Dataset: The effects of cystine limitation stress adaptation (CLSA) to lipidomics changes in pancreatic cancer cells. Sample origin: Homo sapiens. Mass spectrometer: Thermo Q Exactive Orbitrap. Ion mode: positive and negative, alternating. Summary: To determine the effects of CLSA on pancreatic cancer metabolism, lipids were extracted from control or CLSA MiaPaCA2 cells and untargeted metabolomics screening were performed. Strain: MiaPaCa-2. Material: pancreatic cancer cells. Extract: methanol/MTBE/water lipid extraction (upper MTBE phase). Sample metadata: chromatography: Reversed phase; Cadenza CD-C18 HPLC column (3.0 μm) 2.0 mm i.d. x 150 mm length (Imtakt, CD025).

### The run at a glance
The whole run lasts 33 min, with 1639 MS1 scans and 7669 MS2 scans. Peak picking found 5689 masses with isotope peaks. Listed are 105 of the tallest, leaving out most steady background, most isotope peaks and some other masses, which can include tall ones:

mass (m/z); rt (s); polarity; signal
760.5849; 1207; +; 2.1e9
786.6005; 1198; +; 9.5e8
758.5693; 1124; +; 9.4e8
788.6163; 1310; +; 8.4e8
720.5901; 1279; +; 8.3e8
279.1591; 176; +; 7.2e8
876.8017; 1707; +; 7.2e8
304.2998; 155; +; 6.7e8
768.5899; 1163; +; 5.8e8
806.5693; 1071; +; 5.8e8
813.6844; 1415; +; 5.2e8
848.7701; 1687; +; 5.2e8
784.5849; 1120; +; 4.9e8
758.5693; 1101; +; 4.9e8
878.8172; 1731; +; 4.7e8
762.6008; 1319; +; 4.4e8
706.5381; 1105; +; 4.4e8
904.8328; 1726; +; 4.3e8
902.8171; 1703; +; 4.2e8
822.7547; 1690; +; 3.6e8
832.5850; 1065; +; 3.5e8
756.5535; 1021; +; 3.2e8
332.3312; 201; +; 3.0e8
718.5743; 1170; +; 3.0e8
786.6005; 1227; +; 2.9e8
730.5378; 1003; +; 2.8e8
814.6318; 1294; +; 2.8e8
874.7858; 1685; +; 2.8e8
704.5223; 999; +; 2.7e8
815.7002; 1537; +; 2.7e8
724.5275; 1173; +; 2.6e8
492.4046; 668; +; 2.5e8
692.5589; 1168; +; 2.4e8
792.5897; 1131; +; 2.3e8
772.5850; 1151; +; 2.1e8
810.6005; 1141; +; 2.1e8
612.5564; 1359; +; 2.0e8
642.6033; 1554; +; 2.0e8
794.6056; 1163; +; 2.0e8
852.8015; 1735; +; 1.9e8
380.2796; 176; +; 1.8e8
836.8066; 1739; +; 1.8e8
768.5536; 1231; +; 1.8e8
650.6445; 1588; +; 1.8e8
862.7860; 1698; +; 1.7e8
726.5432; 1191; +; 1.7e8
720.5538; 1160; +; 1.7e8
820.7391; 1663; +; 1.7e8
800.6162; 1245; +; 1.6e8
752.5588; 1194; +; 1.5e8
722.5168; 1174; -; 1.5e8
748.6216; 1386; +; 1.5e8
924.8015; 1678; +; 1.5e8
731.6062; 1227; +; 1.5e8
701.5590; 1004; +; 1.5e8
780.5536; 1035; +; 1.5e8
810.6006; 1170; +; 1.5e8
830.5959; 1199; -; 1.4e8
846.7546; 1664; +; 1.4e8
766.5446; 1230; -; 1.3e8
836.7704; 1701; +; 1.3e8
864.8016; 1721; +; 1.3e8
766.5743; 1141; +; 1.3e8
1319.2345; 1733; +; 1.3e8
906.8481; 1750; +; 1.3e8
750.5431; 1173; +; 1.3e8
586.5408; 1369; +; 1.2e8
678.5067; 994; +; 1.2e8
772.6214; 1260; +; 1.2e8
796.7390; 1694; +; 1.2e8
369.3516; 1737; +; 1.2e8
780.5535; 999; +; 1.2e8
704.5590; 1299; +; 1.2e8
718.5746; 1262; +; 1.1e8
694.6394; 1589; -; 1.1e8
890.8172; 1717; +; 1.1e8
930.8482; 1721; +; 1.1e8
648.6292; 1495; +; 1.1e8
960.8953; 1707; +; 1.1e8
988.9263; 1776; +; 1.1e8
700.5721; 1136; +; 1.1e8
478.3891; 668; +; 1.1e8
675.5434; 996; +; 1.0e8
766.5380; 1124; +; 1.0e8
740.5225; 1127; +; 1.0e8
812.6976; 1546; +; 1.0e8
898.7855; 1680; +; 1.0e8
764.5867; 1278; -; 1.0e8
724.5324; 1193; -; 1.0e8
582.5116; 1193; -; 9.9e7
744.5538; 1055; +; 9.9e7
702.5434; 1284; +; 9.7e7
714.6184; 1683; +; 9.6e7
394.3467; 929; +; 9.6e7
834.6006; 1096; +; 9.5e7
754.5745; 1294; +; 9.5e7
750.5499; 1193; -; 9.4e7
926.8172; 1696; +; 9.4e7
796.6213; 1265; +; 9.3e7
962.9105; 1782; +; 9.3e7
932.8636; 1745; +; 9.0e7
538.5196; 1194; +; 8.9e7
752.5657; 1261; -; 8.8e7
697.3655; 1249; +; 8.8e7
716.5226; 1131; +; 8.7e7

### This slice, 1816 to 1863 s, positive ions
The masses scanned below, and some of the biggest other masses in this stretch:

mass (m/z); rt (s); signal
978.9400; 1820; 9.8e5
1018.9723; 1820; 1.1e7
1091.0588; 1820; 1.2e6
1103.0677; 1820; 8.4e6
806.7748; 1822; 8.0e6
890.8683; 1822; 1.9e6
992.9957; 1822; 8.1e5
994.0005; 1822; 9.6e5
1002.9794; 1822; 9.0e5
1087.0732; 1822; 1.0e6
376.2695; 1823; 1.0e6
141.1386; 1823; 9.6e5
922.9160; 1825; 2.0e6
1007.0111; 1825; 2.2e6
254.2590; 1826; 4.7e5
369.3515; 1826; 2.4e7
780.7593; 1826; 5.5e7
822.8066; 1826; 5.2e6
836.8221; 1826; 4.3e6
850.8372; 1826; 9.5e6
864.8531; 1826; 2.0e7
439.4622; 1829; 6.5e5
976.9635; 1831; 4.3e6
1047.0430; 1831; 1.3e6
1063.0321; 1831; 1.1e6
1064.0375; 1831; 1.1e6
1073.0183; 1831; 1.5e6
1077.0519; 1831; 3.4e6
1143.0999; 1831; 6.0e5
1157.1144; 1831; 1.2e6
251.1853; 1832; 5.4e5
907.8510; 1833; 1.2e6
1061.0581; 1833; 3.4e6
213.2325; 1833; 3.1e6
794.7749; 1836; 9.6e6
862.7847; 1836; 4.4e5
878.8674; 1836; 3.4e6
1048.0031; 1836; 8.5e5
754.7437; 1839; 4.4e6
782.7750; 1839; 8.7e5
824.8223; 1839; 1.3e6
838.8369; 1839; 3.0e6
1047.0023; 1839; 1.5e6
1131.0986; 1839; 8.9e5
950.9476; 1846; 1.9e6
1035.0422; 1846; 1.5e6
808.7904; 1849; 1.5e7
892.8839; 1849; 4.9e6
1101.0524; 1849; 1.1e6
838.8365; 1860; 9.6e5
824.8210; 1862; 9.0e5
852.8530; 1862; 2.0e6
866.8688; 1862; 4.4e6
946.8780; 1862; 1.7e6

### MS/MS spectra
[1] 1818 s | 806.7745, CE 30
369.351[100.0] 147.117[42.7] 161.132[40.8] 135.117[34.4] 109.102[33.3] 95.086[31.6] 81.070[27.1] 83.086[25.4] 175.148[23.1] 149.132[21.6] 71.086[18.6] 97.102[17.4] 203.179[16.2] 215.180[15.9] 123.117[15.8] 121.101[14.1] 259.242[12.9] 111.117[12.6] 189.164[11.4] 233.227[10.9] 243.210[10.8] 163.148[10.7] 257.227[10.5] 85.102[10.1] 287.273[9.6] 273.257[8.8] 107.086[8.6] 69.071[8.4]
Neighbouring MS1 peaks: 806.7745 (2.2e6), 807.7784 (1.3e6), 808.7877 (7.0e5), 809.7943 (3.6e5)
Tentatively the lipid CE 28:2 (C55H96O2, [M+NH4]+).
Peak assignments:
  69.071 C5H9+
  71.086 C5H11+
  81.070 C6H9+
  83.086 C6H11+
  85.102 C6H13+
  95.086 C7H11+
  97.102 C7H13+
  107.086 C8H11+
  109.102 C8H13+
  111.117 C8H15+
  121.101 C9H13+
  123.117 C9H15+
  135.117 C10H15+
  147.117 C11H15+
  149.132 C11H17+
  161.132 C12H17+
  163.148 C12H19+
  175.148 C13H19+
  189.164 C14H21+
  203.179 C15H23+
  215.180 C16H23+
  233.227 C17H29+
  243.210 C18H27+
  257.227 C19H29+
  259.242 C19H31+
  273.257 C20H33+
  287.273 C21H35+
  369.351 C27H45+

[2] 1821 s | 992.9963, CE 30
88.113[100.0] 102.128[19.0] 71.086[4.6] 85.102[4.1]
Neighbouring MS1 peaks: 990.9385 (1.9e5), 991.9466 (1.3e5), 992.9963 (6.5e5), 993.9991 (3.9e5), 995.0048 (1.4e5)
By mass alone: 102.128 C6H16N+, 88.113 C5H14N+. No formula scored well. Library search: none.

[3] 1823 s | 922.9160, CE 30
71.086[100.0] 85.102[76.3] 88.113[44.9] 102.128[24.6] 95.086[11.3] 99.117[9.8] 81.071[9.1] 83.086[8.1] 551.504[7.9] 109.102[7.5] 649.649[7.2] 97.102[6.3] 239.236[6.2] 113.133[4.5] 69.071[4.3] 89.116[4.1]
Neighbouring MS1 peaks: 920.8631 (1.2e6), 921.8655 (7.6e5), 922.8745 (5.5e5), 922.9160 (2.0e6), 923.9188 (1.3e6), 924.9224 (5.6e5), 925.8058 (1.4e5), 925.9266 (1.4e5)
By mass alone: 109.102 C8H13+, 102.128 C6H16N+, 99.117 C7H15+, 97.102 C7H13+, 95.086 C7H11+, 88.113 C5H14N+, 85.102 C6H13+, 83.086 C6H11+, 81.071 C6H9+, 71.086 C5H11+. No formula scored well. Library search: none.

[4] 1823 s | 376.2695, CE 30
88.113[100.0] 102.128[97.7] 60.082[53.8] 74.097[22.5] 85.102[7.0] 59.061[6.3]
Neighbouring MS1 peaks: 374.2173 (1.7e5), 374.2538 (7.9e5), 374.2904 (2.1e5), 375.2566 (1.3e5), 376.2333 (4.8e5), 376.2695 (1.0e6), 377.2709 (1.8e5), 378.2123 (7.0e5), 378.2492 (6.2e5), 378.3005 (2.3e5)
Best ion formula, uncertain: C19H38NO6+.
Peak assignments:
  85.102 C6H13+

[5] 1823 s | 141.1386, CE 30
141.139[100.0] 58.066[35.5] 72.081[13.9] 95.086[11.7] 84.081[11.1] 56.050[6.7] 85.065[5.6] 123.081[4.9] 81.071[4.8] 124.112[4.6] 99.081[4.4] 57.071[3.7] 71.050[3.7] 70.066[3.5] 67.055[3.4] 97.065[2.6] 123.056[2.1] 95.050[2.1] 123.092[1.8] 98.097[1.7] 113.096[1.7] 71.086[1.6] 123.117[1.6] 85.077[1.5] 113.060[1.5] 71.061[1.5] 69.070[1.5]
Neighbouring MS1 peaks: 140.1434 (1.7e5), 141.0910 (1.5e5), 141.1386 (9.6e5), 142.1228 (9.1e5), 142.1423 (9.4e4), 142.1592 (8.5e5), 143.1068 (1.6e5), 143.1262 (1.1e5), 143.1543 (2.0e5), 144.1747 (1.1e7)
Composition C8H17N2+; not identified further.
Peak assignments:
  56.050 C3H6N+
  57.071 C4H9+
  58.066 C3H8N+
  67.055 C5H7+
  69.070 C5H9+
  70.066 C4H8N+
  71.061 C3H7N2+
  71.086 C5H11+
  72.081 C4H10N+
  81.071 C6H9+
  84.081 C5H10N+
  85.077 C4H9N2+
  95.086 C7H11+
  98.097 C6H12N+
  124.112 C8H14N+
  141.139 C8H17N2+ precursor

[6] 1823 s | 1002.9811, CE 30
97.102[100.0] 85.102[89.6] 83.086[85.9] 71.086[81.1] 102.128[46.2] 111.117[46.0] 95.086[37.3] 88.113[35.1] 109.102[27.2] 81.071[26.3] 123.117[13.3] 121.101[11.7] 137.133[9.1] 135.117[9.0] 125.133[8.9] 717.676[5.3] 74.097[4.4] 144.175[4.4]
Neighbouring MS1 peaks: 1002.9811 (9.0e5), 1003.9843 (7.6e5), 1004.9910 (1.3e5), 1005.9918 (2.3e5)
By mass alone: 137.133 C10H17+, 135.117 C10H15+, 125.133 C9H17+, 123.117 C9H15+, 121.101 C9H13+, 111.117 C8H15+, 109.102 C8H13+, 102.128 C6H16N+, 97.102 C7H13+, 95.086 C7H11+, 88.113 C5H14N+, 85.102 C6H13+, 83.086 C6H11+, 81.071 C6H9+, 71.086 C5H11+. No formula scored well. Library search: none.

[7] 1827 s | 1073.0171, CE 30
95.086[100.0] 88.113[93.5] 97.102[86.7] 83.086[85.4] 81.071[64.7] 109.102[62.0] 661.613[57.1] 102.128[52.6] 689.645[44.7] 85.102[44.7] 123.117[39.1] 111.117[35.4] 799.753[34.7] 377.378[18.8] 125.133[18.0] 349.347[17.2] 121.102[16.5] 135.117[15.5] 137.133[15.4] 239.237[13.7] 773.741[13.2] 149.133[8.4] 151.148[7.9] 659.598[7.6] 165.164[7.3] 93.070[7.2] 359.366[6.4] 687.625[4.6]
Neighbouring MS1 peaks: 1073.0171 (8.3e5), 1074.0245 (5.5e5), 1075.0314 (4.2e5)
By mass alone: 165.164 C12H21+, 151.148 C11H19+, 149.133 C11H17+, 137.133 C10H17+, 135.117 C10H15+, 125.133 C9H17+, 123.117 C9H15+, 121.102 C9H13+, 111.117 C8H15+, 109.102 C8H13+, 102.128 C6H16N+, 97.102 C7H13+, 95.086 C7H11+, 93.070 C7H9+, 88.113 C5H14N+, 85.102 C6H13+, 83.086 C6H11+, 81.071 C6H9+. No formula scored well. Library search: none.

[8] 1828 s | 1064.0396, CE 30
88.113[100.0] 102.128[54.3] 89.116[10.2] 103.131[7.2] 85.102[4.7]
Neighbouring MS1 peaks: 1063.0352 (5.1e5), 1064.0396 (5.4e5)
By mass alone: 102.128 C6H16N+, 88.113 C5H14N+. No formula scored well. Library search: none.

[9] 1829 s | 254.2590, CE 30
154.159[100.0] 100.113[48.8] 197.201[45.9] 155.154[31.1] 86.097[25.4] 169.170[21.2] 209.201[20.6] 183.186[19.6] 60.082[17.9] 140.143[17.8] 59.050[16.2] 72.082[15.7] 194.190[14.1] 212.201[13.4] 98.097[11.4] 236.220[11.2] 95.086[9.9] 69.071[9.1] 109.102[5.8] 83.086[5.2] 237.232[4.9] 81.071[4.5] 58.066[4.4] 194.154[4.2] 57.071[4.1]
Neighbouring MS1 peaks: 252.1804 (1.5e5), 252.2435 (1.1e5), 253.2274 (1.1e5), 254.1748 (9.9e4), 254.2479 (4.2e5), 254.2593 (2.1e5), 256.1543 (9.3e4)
Best ion formula, uncertain: C15H32N3+. The spectrum may be mixed.
Peak assignments:
  57.071 C4H9+
  58.066 C3H8N+
  60.082 C3H10N+
  69.071 C5H9+
  72.082 C4H10N+
  81.071 C6H9+
  83.086 C6H11+
  86.097 C5H12N+
  95.086 C7H11+
  98.097 C6H12N+
  100.113 C6H14N+
  109.102 C8H13+
  140.143 C9H18N+
  154.159 C10H20N+
  155.154 C9H19N2+
  169.170 C10H21N2+
  183.186 C11H23N2+
  194.190 C13H24N+
  197.201 C12H25N2+
  209.201 C13H25N2+
  237.232 C15H29N2+

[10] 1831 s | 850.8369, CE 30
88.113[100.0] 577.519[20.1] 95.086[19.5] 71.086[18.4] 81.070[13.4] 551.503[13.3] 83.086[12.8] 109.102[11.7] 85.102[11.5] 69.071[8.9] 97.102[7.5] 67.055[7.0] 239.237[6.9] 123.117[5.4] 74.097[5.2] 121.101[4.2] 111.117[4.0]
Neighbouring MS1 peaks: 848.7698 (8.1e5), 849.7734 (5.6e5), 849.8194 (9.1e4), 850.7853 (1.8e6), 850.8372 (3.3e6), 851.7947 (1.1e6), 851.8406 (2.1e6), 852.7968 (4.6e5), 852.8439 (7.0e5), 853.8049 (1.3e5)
By mass alone: 123.117 C9H15+, 109.102 C8H13+, 97.102 C7H13+, 95.086 C7H11+, 88.113 C5H14N+, 85.102 C6H13+, 83.086 C6H11+, 81.070 C6H9+, 74.097 C4H12N+, 71.086 C5H11+, 69.071 C5H9+, 67.055 C5H7+. No formula scored well. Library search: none.

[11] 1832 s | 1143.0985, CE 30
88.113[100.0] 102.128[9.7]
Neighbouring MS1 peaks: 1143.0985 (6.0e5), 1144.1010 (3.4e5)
By mass alone: 102.128 C6H16N+, 88.113 C5H14N+. No formula scored well. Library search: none.

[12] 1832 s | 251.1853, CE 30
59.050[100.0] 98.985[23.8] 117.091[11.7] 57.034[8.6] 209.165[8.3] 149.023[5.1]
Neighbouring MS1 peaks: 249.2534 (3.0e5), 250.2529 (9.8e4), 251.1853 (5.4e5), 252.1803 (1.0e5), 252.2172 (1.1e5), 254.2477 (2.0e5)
Tentatively Tetrapropylene glycol, CC(O)COC(C)COC(C)COC(C)CO or a related isomer (C12H26O5, [M+H]+). Likely class: Organooxygen compounds.
Possible structures for C12H26O5 [M+H]+ (probability):
  Tetrapropylene glycol, CC(O)COC(C)COC(C)COC(C)CO 0.32
  CC(O)COCC(C)OC(C)COCC(C)O 0.07
  1-[2-[2-(2-hydroxypropoxy)propoxy]propoxy]propan-2-ol, CC(O)COCC(C)OCC(C)OCC(C)O 0.06
  3-[3-[3-(3-hydroxypropoxy)propoxy]propoxy]propan-1-ol, OCCCOCCCOCCCOCCCO 0.04
  other 0.51
Peak assignments:
  57.034 C3H5O+
  59.050 C3H7O+
  117.091 C6H13O2+

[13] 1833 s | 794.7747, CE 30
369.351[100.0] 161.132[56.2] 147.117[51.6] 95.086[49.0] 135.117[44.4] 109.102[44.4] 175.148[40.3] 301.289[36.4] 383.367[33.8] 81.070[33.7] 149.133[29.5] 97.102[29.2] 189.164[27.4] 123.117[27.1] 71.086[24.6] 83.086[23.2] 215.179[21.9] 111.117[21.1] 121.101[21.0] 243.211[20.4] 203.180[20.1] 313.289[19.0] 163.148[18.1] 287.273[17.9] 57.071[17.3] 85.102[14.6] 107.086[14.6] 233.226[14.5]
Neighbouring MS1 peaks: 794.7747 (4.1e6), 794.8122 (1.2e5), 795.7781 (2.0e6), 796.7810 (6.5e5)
Best ion formula, uncertain: C54H100NO2+.
Peak assignments:
  57.071 C4H9+
  71.086 C5H11+
  81.070 C6H9+
  83.086 C6H11+
  85.102 C6H13+
  95.086 C7H11+
  97.102 C7H13+
  107.086 C8H11+
  109.102 C8H13+
  111.117 C8H15+
  121.101 C9H13+
  123.117 C9H15+
  135.117 C10H15+
  147.117 C11H15+
  149.133 C11H17+
  161.132 C12H17+
  163.148 C12H19+
  175.148 C13H19+
  189.164 C14H21+
  203.180 C15H23+
  215.179 C16H23+
  233.226 C17H29+
  243.211 C18H27+
  287.273 C21H35+
  301.289 C22H37+
  313.289 C23H37+
  369.351 C27H45+
  383.367 C28H47+

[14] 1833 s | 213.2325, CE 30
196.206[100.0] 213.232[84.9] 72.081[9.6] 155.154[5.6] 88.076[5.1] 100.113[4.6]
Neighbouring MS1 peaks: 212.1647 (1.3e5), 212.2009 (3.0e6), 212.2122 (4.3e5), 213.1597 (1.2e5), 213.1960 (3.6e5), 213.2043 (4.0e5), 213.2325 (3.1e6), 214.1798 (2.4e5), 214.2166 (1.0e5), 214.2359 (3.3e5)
C13H29N2+; most likely C13H28N2 as [M+H]+. No structure assigned. Likely class: Organonitrogen compounds.
Peak assignments:
  72.081 C4H10N+
  100.113 C6H14N+
  155.154 C9H19N2+
  196.206 C13H26N+
  213.232 C13H29N2+ precursor

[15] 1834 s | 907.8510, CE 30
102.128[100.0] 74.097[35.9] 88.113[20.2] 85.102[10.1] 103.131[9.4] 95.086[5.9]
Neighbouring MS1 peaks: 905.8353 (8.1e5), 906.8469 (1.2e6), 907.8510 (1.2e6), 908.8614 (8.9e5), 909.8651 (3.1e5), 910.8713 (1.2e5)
Best ion formula, uncertain: C57H112NO6+. What was isolated is the M+1 isotope of that ion.

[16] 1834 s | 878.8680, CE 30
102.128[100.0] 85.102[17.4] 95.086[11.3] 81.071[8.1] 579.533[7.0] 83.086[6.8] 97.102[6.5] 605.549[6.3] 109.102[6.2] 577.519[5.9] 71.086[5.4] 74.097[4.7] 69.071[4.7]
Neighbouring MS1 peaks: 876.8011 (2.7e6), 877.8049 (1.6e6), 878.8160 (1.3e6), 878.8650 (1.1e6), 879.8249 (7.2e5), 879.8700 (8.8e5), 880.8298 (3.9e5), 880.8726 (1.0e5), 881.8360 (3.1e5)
By mass alone: 109.102 C8H13+, 102.128 C6H16N+, 97.102 C7H13+, 95.086 C7H11+, 85.102 C6H13+, 83.086 C6H11+, 81.071 C6H9+, 71.086 C5H11+. No formula scored well. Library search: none. The spectrum may be mixed.

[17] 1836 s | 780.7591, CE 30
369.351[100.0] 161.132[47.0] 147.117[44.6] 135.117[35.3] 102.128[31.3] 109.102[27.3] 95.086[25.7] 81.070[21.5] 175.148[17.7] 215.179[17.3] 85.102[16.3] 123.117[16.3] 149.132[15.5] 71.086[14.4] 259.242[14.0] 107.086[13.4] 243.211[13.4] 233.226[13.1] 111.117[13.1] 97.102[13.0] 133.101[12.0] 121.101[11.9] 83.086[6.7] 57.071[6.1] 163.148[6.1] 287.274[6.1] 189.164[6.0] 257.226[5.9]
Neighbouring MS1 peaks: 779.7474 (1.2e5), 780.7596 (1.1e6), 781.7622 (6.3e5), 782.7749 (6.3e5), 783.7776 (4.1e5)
Composition C53H98NO2+; not identified further. Likely class: Steroids and steroid derivatives.
Peak assignments:
  57.071 C4H9+
  71.086 C5H11+
  81.070 C6H9+
  83.086 C6H11+
  85.102 C6H13+
  95.086 C7H11+
  97.102 C7H13+
  107.086 C8H11+
  109.102 C8H13+
  111.117 C8H15+
  121.101 C9H13+
  123.117 C9H15+
  133.101 C10H13+
  135.117 C10H15+
  147.117 C11H15+
  149.132 C11H17+
  161.132 C12H17+
  163.148 C12H19+
  175.148 C13H19+
  189.164 C14H21+
  215.179 C16H23+
  233.226 C17H29+
  243.211 C18H27+
  257.226 C19H29+
  259.242 C19H31+
  287.274 C21H35+
  369.351 C27H45+

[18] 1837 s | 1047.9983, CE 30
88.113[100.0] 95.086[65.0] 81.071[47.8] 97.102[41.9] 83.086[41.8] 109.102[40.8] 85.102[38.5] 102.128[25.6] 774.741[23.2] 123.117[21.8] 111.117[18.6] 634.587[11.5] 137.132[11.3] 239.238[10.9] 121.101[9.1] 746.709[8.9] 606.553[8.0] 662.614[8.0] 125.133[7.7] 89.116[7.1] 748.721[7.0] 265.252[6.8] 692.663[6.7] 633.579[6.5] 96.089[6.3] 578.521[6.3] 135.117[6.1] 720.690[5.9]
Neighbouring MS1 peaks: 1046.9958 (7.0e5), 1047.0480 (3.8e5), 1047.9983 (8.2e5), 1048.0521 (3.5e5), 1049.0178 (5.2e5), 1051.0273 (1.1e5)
By mass alone: 137.132 C10H17+, 135.117 C10H15+, 125.133 C9H17+, 123.117 C9H15+, 121.101 C9H13+, 111.117 C8H15+, 109.102 C8H13+, 102.128 C6H16N+, 97.102 C7H13+, 95.086 C7H11+, 88.113 C5H14N+, 85.102 C6H13+, 83.086 C6H11+, 81.071 C6H9+. No formula scored well. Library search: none.

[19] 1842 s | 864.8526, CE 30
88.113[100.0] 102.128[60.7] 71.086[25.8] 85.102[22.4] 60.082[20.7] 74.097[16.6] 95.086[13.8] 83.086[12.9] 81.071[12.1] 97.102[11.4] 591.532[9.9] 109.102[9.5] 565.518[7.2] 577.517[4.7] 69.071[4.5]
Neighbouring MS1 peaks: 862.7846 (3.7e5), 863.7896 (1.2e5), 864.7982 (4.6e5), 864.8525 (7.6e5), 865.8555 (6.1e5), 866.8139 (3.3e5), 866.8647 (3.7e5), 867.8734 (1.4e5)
By mass alone: 109.102 C8H13+, 102.128 C6H16N+, 97.102 C7H13+, 95.086 C7H11+, 88.113 C5H14N+, 85.102 C6H13+, 83.086 C6H11+, 81.071 C6H9+, 74.097 C4H12N+, 71.086 C5H11+, 60.082 C3H10N+. No formula scored well. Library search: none.

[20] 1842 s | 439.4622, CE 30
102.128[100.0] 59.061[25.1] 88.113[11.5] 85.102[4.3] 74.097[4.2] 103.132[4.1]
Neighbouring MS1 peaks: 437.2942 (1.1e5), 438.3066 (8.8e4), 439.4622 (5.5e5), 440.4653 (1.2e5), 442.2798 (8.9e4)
Tentative formulas, best first: C28H59N2O+ 0.78. Top candidate: [M+H]+ of C28H58N2O. Assuming C28H59N2O+: fragment formulas: 102.128 C6H16N+, 88.113 C5H14N+, 85.102 C6H13+, 74.097 C4H12N+, 59.061 C2H7N2+. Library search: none.

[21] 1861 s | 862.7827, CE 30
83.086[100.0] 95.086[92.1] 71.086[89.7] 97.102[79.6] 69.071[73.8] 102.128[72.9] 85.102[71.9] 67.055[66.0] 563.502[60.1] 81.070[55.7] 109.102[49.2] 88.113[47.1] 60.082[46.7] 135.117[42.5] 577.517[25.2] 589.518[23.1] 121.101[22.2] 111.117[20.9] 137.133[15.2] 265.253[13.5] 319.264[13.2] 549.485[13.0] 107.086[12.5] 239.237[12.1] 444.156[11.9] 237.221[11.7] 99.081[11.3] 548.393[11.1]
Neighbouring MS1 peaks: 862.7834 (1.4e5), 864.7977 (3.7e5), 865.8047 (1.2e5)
Best ion formula, uncertain: C54H104NO6+. Likely class: Glycerolipids.
Peak assignments:
  67.055 C5H7+
  69.071 C5H9+
  71.086 C5H11+
  81.070 C6H9+
  83.086 C6H11+
  85.102 C6H13+
  95.086 C7H11+
  97.102 C7H13+
  99.081 C6H11O+
  107.086 C8H11+
  109.102 C8H13+
  111.117 C8H15+
  121.101 C9H13+
  135.117 C10H15+
  137.133 C10H17+
  237.221 C16H29O+
  239.237 C16H31O+
  265.253 C18H33O+
  319.264 C21H35O2+
  563.502 C36H67O4+
  577.517 C37H69O4+
  589.518 C38H69O4+

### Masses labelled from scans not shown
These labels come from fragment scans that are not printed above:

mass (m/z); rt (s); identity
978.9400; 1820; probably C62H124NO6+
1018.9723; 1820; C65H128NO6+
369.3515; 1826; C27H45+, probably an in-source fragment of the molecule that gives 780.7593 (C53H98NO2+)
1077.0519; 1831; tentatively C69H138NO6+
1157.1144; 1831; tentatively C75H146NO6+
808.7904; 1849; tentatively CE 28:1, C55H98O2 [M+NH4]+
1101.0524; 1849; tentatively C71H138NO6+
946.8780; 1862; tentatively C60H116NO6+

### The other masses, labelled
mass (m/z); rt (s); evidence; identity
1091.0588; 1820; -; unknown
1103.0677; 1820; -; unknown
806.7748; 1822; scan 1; tentatively CE 28:2, C55H96O2 [M+NH4]+
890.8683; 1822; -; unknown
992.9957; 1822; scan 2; unknown
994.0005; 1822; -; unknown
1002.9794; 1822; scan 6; unknown
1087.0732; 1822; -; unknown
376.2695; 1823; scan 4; tentatively C19H38NO6+
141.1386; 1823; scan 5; C8H17N2+
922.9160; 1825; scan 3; unknown
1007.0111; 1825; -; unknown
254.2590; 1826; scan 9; tentatively C15H32N3+ (the spectrum may be mixed)
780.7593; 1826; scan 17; C53H98NO2+
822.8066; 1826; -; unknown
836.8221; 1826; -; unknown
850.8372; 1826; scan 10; unknown
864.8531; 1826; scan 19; unknown
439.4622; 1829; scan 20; unknown
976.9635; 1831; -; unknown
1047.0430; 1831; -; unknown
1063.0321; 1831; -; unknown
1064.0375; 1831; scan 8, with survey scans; probably an isotope peak of 1063.0321
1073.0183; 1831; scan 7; unknown
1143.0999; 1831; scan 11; unknown
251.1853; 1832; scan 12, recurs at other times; tentatively Tetrapropylene glycol or an isomer, C12H26O5 [M+H]+, usually a lab contaminant (perhaps background, or a peak's tail)
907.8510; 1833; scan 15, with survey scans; probably an isotope peak of 906.8472
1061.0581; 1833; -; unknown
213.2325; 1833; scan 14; probably C13H28N2 [M+H]+
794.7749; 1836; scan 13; tentatively C54H100NO2+
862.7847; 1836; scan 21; tentatively C54H104NO6+
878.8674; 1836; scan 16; unknown
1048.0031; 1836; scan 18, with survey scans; probably an isotope peak of 1047.0023
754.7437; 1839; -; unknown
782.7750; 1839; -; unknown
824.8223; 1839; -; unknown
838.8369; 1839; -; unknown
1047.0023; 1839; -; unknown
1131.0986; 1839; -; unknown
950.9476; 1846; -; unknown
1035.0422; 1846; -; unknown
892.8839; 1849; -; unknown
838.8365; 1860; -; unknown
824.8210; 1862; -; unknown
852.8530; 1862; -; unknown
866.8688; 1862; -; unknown